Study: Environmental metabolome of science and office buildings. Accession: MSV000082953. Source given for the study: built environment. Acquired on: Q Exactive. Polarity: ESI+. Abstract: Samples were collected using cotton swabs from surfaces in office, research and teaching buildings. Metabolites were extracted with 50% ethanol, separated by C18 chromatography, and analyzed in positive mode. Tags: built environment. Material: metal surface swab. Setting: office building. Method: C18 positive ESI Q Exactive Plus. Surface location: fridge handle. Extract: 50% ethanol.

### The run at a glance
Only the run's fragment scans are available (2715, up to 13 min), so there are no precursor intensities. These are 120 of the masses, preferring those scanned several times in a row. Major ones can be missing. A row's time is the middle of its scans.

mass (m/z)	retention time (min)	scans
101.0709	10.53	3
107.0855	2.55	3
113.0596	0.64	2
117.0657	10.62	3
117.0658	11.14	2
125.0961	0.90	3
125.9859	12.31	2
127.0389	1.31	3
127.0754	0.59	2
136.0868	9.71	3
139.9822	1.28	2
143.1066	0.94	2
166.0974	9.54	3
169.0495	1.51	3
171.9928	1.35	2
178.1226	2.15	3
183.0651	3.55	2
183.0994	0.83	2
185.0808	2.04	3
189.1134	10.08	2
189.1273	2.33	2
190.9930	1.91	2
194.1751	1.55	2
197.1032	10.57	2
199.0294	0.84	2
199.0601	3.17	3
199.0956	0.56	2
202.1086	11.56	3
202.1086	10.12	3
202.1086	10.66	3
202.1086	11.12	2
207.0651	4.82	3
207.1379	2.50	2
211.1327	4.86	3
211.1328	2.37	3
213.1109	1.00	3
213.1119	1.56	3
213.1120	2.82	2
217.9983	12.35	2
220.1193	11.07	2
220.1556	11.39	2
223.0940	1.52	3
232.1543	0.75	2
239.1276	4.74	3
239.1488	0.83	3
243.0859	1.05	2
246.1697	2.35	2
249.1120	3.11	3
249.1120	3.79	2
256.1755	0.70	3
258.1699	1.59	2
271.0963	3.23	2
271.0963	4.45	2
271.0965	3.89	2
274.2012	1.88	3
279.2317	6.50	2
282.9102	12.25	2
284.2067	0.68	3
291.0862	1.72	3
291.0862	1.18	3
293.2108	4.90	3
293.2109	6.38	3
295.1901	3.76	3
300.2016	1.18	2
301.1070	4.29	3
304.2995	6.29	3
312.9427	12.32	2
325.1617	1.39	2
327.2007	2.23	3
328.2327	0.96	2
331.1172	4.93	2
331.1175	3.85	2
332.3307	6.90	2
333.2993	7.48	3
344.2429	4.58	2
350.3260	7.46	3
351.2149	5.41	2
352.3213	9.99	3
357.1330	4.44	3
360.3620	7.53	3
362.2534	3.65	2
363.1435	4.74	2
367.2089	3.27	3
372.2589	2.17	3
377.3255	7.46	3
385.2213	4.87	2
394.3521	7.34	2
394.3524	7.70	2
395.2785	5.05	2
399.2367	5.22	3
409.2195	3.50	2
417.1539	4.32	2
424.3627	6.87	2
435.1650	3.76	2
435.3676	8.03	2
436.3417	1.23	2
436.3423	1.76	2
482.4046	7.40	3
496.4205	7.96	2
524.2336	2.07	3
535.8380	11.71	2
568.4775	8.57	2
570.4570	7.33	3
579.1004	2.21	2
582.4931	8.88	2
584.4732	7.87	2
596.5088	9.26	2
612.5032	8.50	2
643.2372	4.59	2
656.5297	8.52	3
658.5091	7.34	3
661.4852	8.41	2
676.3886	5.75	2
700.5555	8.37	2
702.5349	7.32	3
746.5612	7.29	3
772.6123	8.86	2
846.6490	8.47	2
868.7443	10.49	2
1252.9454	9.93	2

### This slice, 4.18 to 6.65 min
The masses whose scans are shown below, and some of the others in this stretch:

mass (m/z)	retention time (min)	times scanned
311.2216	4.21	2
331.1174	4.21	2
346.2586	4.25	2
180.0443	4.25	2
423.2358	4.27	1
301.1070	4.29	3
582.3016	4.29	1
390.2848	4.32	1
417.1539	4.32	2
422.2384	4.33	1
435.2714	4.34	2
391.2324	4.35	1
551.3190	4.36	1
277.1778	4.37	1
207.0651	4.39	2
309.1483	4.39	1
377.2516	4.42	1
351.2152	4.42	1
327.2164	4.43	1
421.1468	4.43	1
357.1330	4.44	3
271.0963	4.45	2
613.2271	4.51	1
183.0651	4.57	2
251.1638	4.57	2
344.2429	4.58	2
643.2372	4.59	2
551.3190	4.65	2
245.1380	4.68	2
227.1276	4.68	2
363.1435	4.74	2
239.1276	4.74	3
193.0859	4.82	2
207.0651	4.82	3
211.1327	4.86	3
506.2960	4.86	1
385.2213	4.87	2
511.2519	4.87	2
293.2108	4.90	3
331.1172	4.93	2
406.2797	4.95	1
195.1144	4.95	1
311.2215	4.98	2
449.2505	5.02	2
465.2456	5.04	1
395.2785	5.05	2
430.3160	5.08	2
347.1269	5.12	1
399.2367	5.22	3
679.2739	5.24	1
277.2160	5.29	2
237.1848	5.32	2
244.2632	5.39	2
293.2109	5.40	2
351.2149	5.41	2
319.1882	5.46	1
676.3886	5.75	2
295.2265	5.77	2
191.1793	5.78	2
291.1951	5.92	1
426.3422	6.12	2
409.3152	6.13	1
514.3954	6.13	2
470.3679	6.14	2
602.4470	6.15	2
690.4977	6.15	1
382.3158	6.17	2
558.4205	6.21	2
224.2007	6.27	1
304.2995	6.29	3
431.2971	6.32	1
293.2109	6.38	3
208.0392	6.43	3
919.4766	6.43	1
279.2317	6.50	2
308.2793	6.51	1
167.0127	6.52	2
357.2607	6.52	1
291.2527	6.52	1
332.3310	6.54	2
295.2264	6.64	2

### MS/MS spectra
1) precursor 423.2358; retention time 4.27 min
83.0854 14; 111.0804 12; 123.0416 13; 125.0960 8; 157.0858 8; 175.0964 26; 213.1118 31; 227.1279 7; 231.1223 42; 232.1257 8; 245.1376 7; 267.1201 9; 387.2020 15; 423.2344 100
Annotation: C21H36NaO7+; most likely C21H36O7 as [M+Na]+. No structure assigned. Estimated probability 0.75.
Assigned peaks:
83.0854 C6H11+
111.0804 C7H11O+
123.0416 C5H8NaO2+
125.0960 C8H13O+
157.0858 C8H13O3+
175.0964 C8H15O4+
213.1118 C11H17O4+
227.1279 C12H19O4+ (C9H17NaO3 lost)
231.1223 C11H19O5+ (C10H17NaO2 lost)
245.1376 C12H21O5+ (C9H15NaO2 lost)
267.1201 C12H20NaO5+ (C9H16O2 lost)
423.2344 C21H36NaO7+ (precursor)

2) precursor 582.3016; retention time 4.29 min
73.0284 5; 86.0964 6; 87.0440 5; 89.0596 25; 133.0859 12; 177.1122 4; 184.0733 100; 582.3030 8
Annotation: Low-mass fragments fit 133.0859 C6H13O3+, 89.0596 C4H9O2+, 86.0964 C5H12N+. Often a marker: 89.0596 (polyethylene glycol unit); isomers are possible.

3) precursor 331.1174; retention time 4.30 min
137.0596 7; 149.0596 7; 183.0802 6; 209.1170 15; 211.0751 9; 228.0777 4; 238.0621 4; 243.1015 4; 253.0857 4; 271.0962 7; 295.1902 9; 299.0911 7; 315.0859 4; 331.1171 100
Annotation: C18H19O6+; most likely C18H18O6 as [M+H]+. No structure assigned. Estimated probability 0.87.
Assigned peaks:
137.0596 C8H9O2+ (C10H10O4 lost)
149.0596 C9H9O2+ (C9H10O4 lost)
183.0802 C13H11O+ (C5H8O5 lost)
211.0751 C14H11O2+ (C4H8O4 lost)
228.0777 C14H12O3+•
238.0621 C15H10O3+•
243.1015 C15H15O3+ (C3H4O3 lost)
253.0857 C16H13O3+ (C2H6O3 lost)
271.0962 C16H15O4+ (C2H4O2 lost)
299.0911 C17H15O5+ (CH4O lost)
315.0859 C17H15O6+ (CH4 lost)
331.1171 C18H19O6+ (precursor)

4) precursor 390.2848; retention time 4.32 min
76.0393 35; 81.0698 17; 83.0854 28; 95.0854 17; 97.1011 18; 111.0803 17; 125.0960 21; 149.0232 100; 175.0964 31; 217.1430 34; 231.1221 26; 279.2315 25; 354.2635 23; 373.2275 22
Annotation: C20H40NO6+; most likely C20H39NO6 as [M+H]+. No structure assigned. A better scan would help confirm this. Estimated probability 0.75.
Assigned peaks:
76.0393 C2H6NO2+
81.0698 C6H9+
83.0854 C6H11+
95.0854 C7H11+
97.1011 C7H13+
111.0803 C7H11O+
125.0960 C8H13O+
149.0232 C8H5O3+
175.0964 C8H15O4+
217.1430 C11H21O4+ (C9H19NO2 lost)
231.1221 C11H19O5+ (C9H21NO lost)
279.2315 C18H31O2+
354.2635 C20H36NO4+ (2 H2O lost)

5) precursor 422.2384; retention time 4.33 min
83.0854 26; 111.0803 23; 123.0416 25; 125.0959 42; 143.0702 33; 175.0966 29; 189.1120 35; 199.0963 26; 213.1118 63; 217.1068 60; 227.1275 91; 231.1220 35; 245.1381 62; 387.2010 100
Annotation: Tentative composition C19H36NO9+.
Assigned peaks:
83.0854 C6H11+
111.0803 C7H11O+
125.0959 C8H13O+
143.0702 C7H11O3+
175.0966 C8H15O4+
189.1120 C9H17O4+
199.0963 C10H15O4+
213.1118 C11H17O4+
217.1068 C10H17O5+
227.1275 C12H19O4+ (C7H17NO5 lost)
231.1220 C11H19O5+ (C8H17NO4 lost)
245.1381 C12H21O5+ (C7H15NO4 lost)
387.2010 C19H31O8+ (H2O + NH3 lost)

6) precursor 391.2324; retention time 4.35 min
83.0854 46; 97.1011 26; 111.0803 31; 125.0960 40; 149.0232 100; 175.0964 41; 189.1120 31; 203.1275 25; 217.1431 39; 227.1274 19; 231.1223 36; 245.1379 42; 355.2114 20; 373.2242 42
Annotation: Tentative composition C19H35O8+.
Assigned peaks:
83.0854 C6H11+
97.1011 C7H13+
111.0803 C7H11O+
125.0960 C8H13O+
149.0232 C8H5O3+
175.0964 C8H15O4+
189.1120 C9H17O4+
203.1275 C10H19O4+ (C9H16O4 lost)
217.1431 C11H21O4+ (C8H14O4 lost)
227.1274 C12H19O4+ (C7H16O4 lost)
231.1223 C11H19O5+ (C8H16O3 lost)
245.1379 C12H21O5+ (C7H14O3 lost)
355.2114 C19H31O6+ (2 H2O lost)

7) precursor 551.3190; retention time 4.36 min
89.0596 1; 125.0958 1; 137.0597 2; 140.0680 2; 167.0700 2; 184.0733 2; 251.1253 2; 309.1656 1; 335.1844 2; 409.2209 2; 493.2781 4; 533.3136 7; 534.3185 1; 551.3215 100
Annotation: Low-mass fragments fit 137.0597 C8H9O2+, 125.0958 C8H13O+, 89.0596 C4H9O2+. Often a marker: 89.0596 (polyethylene glycol unit); isomers are possible.

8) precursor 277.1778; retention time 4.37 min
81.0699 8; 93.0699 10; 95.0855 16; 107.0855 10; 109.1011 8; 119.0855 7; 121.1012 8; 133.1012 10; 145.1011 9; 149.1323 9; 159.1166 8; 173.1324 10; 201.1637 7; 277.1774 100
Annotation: Low-mass fragments fit 173.1324 C13H17+, 159.1166 C12H15+, 149.1323 C11H17+, 145.1011 C11H13+, 121.1012 C9H13+, 109.1011 C8H13+, 107.0855 C8H11+, 95.0855 C7H11+, 93.0699 C7H9+, 81.0699 C6H9+.

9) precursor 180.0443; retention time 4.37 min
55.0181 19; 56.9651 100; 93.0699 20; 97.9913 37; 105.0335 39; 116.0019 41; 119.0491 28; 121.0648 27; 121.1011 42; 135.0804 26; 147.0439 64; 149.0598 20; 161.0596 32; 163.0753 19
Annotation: Probably not a sample metabolite as such: calcium adduct ion, CaC6H10N3O+. A better scan would help confirm this. Estimated probability 0.92.

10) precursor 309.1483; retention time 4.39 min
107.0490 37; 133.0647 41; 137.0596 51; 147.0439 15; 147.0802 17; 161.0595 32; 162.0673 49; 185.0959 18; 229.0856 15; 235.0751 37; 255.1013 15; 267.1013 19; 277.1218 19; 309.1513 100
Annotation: Losses from the precursor: CH4O to 277.1218, C3H6 to 267.1013. Tentative formulas, best first: C20H21O3+, score 0.90. Assuming C20H21O3+: assigned product ions: 277.1218 C19H17O2+, 267.1013 C17H15O3+, 255.1013 C16H15O3+, 235.0751 C16H11O2+, 229.0856 C14H13O3+, 185.0959 C13H13O+, 161.0595 C10H9O2+, 147.0802 C10H11O+, 147.0439 C9H7O2+, 137.0596 C8H9O2+, 133.0647 C9H9O+, 107.0490 C7H7O+.

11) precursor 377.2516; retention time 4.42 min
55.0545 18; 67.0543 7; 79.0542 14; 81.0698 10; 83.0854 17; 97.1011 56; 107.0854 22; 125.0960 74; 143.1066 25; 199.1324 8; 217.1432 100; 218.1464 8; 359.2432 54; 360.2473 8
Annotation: Tentative composition C19H37O7+.
Assigned peaks:
55.0545 C4H7+
67.0543 C5H7+
79.0542 C6H7+
81.0698 C6H9+
83.0854 C6H11+
97.1011 C7H13+
107.0854 C8H11+
125.0960 C8H13O+
143.1066 C8H15O2+
199.1324 C11H19O3+ (C8H18O4 lost)
217.1432 C11H21O4+ (C8H16O3 lost)
359.2432 C19H35O6+ (H2O lost)

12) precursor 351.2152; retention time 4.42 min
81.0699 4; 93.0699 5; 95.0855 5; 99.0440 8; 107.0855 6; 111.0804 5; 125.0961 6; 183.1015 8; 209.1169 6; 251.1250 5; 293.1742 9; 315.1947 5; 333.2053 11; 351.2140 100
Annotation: Losses from the precursor: H2O to 333.2053, 2 H2O to 315.1947. Tentative formulas, best first: C20H31O5+, score 0.89. Assuming C20H31O5+: assigned product ions: 333.2053 C20H29O4+, 315.1947 C20H27O3+, 293.1742 C17H25O4+, 209.1169 C12H17O3+, 183.1015 C10H15O3+, 125.0961 C8H13O+, 111.0804 C7H11O+, 107.0855 C8H11+, 99.0440 C5H7O2+, 95.0855 C7H11+, 93.0699 C7H9+, 81.0699 C6H9+. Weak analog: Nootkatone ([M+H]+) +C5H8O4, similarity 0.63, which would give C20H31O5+.

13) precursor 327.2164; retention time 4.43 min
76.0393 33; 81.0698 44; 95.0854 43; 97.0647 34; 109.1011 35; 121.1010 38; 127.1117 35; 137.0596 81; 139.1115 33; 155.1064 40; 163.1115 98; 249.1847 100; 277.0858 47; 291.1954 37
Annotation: C18H31O5+; most likely C18H30O5 as [M+H]+. No structure assigned. Estimated probability 0.89.
Assigned peaks:
81.0698 C6H9+
95.0854 C7H11+
97.0647 C6H9O+
109.1011 C8H13+
121.1010 C9H13+
127.1117 C8H15O+
137.0596 C8H9O2+ (C10H22O3 lost)
139.1115 C9H15O+ (C9H16O4 lost)
155.1064 C9H15O2+ (C9H16O3 lost)
163.1115 C11H15O+ (C7H16O4 lost)
249.1847 C16H25O2+ (C2H6O3 lost)
291.1954 C18H27O3+ (2 H2O lost)

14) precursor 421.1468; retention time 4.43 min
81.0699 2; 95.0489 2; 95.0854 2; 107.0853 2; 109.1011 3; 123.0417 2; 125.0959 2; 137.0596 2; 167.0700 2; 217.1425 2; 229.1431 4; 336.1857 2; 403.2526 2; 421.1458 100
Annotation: Tentative composition C19H26NaO9+. Estimated probability 0.59.
Assigned peaks:
81.0699 C6H9+
95.0489 C6H7O+
95.0854 C7H11+
107.0853 C8H11+
109.1011 C8H13+
123.0417 C5H8NaO2+
125.0959 C8H13O+
137.0596 C8H9O2+
167.0700 C9H11O3+
217.1425 C11H21O4+
229.1431 C12H21O4+ (C7H5NaO5 lost)
421.1458 C19H26NaO9+ (precursor)

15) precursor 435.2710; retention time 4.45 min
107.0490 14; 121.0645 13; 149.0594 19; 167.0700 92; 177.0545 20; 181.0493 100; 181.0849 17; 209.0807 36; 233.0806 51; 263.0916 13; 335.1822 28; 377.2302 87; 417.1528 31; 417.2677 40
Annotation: Low-mass fragments fit 121.0645 C8H9O+, 107.0490 C7H7O+.

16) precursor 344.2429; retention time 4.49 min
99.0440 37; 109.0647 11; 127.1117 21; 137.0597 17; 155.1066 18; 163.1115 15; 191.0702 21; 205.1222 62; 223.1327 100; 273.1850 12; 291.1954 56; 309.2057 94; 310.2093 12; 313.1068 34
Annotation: C18H34NO5+; most likely C18H30O5 as [M+NH4]+. No structure assigned. Estimated probability 0.91.
Assigned peaks:
99.0440 C5H7O2+
109.0647 C7H9O+
127.1117 C8H15O+
137.0597 C8H9O2+
155.1066 C9H15O2+ (C9H19NO3 lost)
163.1115 C11H15O+
273.1850 C18H25O2+
291.1954 C18H27O3+ (2 H2O + NH3 lost)
309.2057 C18H29O4+ (H2O + NH3 lost)

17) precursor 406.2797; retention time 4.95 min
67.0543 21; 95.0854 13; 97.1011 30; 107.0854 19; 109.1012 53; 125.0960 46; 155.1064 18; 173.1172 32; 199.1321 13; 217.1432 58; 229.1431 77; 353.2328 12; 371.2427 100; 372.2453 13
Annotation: Losses from the precursor: H2O + NH3 to 371.2427. Tentative formulas, best first: C20H40NO7+, score 0.85. Top candidate: [M+NH4]+ of C20H36O7. Assuming C20H40NO7+: assigned product ions: 371.2427 C20H35O6+, 353.2328 C20H33O5+, 229.1431 C12H21O4+, 217.1432 C11H21O4+, 199.1321 C11H19O3+, 173.1172 C9H17O3+, 155.1064 C9H15O2+, 125.0960 C8H13O+, 109.1012 C8H13+, 107.0854 C8H11+, 97.1011 C7H13+, 95.0854 C7H11+, 67.0543 C5H7+.

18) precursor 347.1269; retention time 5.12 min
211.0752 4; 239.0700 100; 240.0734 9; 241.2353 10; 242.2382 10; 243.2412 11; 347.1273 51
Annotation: Tentative formulas, best first: C22H19O4+, score 0.19.

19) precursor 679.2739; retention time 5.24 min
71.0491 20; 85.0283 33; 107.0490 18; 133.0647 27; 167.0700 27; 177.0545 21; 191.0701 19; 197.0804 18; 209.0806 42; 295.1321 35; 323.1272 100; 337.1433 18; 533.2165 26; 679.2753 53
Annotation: Tentative composition C37H43O12+. Estimated probability 0.57.
Assigned peaks:
71.0491 C4H7O+
85.0283 C4H5O2+
107.0490 C7H7O+
133.0647 C9H9O+
167.0700 C9H11O3+
177.0545 C10H9O3+
191.0701 C11H11O3+
197.0804 C10H13O4+
209.0806 C11H13O4+
295.1321 C19H19O3+
323.1272 C20H19O4+
337.1433 C21H21O4+
533.2165 C31H33O8+ (C6H10O4 lost)
679.2753 C37H43O12+ (precursor)

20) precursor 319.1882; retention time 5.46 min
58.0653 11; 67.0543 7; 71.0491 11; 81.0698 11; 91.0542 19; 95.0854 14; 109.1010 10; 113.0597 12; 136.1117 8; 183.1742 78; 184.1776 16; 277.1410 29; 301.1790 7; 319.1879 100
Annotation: Tentative composition C17H28NaO4+. Another ion of the same compound would help confirm this. Estimated probability 0.80.
Assigned peaks:
67.0543 C5H7+
71.0491 C4H7O+
81.0698 C6H9+
91.0542 C7H7+
95.0854 C7H11+
109.1010 C8H13+
113.0597 C6H9O2+
183.1742 C12H23O+ (C5H5NaO3 lost)
277.1410 C14H22NaO4+ (C3H6 lost)
319.1879 C17H28NaO4+ (precursor)

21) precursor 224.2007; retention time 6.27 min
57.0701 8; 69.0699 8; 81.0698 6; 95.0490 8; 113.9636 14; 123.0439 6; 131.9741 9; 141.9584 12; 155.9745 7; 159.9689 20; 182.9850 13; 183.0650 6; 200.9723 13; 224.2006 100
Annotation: Ion formula C14H26NO+; adduct and structure open.

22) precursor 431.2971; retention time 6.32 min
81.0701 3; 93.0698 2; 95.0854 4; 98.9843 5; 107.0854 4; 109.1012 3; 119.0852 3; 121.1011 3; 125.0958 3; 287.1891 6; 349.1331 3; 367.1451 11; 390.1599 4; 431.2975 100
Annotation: C21H44NaO7+; most likely C21H44O7 as [M+Na]+. No structure assigned. Estimated probability 0.90. Class: Organooxygen compounds. Another ion of the same compound would help confirm this.
Assigned peaks:
81.0701 C6H9+
93.0698 C7H9+
95.0854 C7H11+
107.0854 C8H11+
109.1012 C8H13+
119.0852 C9H11+
121.1011 C9H13+
125.0958 C8H13O+
431.2975 C21H44NaO7+ (precursor)

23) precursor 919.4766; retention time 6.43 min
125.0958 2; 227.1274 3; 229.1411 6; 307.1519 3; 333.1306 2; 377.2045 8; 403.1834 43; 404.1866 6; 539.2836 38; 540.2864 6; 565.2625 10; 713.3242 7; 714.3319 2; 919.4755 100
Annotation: Tentative composition C46H68N6NaO12+. Estimated probability 0.51.
Assigned peaks:
125.0958 C8H13O+
919.4755 C46H68N6NaO12+ (precursor)

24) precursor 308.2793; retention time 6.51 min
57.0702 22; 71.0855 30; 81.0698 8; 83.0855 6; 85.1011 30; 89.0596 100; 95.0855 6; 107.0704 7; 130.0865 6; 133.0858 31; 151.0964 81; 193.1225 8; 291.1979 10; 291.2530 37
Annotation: Tentatively 2-[2-(2-decoxyethoxy)ethoxy]ethanol, CCCCCCCCCCOCCOCCOCCO or a related isomer (C16H34O4, [M+NH4]+). Estimated probability 0.53. Class: Organooxygen compounds.
Assigned peaks:
57.0702 C4H9+
71.0855 C5H11+
81.0698 C6H9+
83.0855 C6H11+
85.1011 C6H13+
95.0855 C7H11+
107.0704 C4H11O3+
151.0964 C6H15O4+ (C10H23N lost)
291.2530 C16H35O4+ (NH3 lost)

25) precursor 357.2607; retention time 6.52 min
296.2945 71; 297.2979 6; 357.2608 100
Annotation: Tentative composition C18H38NaO5+. A better scan would help confirm this.

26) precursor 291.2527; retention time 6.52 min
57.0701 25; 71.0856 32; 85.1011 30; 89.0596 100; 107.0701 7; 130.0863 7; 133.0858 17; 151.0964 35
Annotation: Comes out with scan 24, and the two masses fit one molecule, C16H34O4, as [M+NH4]+ there and [M+H]+ here. [M+H]+ of C16H34O4; probably 2-[2-(2-decoxyethoxy)ethoxy]ethanol, CCCCCCCCCCOCCOCCOCCO or a near isomer. Estimated probability 0.71. Class: Organooxygen compounds.
Assigned peaks:
57.0701 C4H9+
71.0856 C5H11+
85.1011 C6H13+
107.0701 C4H11O3+ (C12H24O lost)
151.0964 C6H15O4+ (C10H20 lost)

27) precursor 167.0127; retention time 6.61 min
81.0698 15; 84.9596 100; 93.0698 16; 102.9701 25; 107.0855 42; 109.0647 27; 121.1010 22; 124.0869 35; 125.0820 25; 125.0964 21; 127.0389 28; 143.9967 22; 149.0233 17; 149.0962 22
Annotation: Probably not a sample metabolite as such: calcium adduct ion, CaC5H7N2O2+. A better scan would help confirm this. Estimated probability 0.87.

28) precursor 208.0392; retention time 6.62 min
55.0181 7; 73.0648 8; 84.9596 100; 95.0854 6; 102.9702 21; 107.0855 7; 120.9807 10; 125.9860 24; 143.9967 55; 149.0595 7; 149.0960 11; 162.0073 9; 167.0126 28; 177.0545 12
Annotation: Probably not a sample metabolite as such: calcium adduct ion, CaC7H10N3O2+. A better scan would help confirm this. Estimated probability 0.79.

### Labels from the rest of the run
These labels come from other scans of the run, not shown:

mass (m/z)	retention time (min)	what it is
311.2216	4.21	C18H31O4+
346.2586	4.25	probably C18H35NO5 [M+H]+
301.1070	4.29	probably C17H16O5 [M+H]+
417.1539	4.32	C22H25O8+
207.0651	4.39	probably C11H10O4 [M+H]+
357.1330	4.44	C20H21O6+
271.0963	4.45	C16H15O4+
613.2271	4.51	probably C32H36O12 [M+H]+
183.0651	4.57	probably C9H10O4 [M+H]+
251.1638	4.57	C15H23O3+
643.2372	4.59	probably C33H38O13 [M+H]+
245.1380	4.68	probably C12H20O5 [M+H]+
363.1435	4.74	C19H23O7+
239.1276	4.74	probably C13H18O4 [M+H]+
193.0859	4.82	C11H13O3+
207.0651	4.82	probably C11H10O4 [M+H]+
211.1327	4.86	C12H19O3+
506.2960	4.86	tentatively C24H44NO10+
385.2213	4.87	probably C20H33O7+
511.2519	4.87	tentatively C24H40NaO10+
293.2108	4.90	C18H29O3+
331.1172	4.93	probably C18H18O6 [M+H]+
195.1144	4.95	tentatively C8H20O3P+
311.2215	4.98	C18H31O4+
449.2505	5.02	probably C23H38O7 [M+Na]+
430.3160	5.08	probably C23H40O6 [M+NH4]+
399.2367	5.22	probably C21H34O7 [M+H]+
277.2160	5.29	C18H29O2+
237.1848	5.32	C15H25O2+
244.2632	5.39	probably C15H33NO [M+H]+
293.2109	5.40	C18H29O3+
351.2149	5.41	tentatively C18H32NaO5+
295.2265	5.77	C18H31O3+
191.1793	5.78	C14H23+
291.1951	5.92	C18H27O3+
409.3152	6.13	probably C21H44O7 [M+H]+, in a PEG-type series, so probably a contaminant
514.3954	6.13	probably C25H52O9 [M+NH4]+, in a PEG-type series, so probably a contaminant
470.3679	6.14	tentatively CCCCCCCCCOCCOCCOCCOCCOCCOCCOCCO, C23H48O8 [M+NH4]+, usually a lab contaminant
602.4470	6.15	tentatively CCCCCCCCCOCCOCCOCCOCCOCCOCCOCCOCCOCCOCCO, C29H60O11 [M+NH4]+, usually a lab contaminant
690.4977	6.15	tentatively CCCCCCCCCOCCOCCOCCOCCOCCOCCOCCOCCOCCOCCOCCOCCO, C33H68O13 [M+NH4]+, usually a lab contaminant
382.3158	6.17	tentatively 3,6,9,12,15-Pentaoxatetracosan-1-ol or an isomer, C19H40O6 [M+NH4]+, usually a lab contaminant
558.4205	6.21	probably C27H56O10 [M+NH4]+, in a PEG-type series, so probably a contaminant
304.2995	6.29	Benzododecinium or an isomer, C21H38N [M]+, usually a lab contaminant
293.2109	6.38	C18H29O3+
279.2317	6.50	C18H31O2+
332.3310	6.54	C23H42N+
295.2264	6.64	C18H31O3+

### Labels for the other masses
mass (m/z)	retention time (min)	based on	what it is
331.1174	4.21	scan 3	probably C18H18O6 [M+H]+
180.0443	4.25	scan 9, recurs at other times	probably a calcium adduct ion (perhaps background, or a peak's tail)
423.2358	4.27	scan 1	probably C21H36O7 [M+Na]+
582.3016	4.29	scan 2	unlabelled
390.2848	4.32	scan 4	probably C20H39NO6 [M+H]+
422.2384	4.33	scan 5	tentatively C19H36NO9+
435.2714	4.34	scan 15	unlabelled
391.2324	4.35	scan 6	tentatively C19H35O8+
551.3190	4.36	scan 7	unlabelled
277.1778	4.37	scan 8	unlabelled
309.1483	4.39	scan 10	unlabelled
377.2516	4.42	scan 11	tentatively C19H37O7+
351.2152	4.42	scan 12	unlabelled
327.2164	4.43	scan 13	probably C18H30O5 [M+H]+
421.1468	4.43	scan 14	tentatively C19H26NaO9+
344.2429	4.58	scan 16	probably C18H30O5 [M+NH4]+
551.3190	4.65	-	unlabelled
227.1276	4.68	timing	probably [M+H-H2O]+ of the molecule that gives 245.1380 (C12H20O5)
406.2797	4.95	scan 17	unlabelled
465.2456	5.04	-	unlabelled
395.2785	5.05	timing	probably [M+H-H2O]+ of the molecule that gives 430.3160 (C23H40O6)
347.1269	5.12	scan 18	unlabelled
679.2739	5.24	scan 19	tentatively C37H43O12+
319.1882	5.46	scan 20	tentatively C17H28NaO4+
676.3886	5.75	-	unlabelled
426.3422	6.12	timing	probably [M+NH4]+ of the molecule that gives 409.3152 (C21H44O7), in a PEG-type series, so probably a contaminant
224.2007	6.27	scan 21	probably C14H26NO+
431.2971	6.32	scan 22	probably C21H44O7 [M+Na]+
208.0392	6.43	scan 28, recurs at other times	probably a calcium adduct ion (perhaps background, or a peak's tail)
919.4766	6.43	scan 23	tentatively C46H68N6NaO12+
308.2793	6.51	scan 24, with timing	probably [M+NH4]+ of the molecule that gives 291.2527 (likely 2-[2-(2-decoxyethoxy)ethoxy]ethanol or an isomer), usually a lab contaminant
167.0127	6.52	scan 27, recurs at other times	probably a calcium adduct ion (perhaps background, or a peak's tail)
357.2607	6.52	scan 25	tentatively C18H38NaO5+
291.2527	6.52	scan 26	likely 2-[2-(2-decoxyethoxy)ethoxy]ethanol or an isomer, C16H34O4 [M+H]+, usually a lab contaminant

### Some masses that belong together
- At 4.68 min, 2 masses probably come from one molecule, C12H20O5: 245.1380 [M+H]+ and 227.1276 [M+H-H2O]+.
- At 5.08 min, 2 masses probably come from one molecule, C23H40O6: 430.3160 [M+NH4]+ and 395.2785 [M+H-H2O]+.
- At 6.13 min, 2 masses probably come from one molecule, C21H44O7, in a PEG-type series, so probably a contaminant: 409.3152 [M+H]+ and 426.3422 [M+NH4]+.
- At 6.52 min, 2 masses probably come from one molecule, likely 2-[2-(2-decoxyethoxy)ethoxy]ethanol or an isomer (C16H34O4), usually a lab contaminant: 291.2527 [M+H]+ and 308.2793 [M+NH4]+.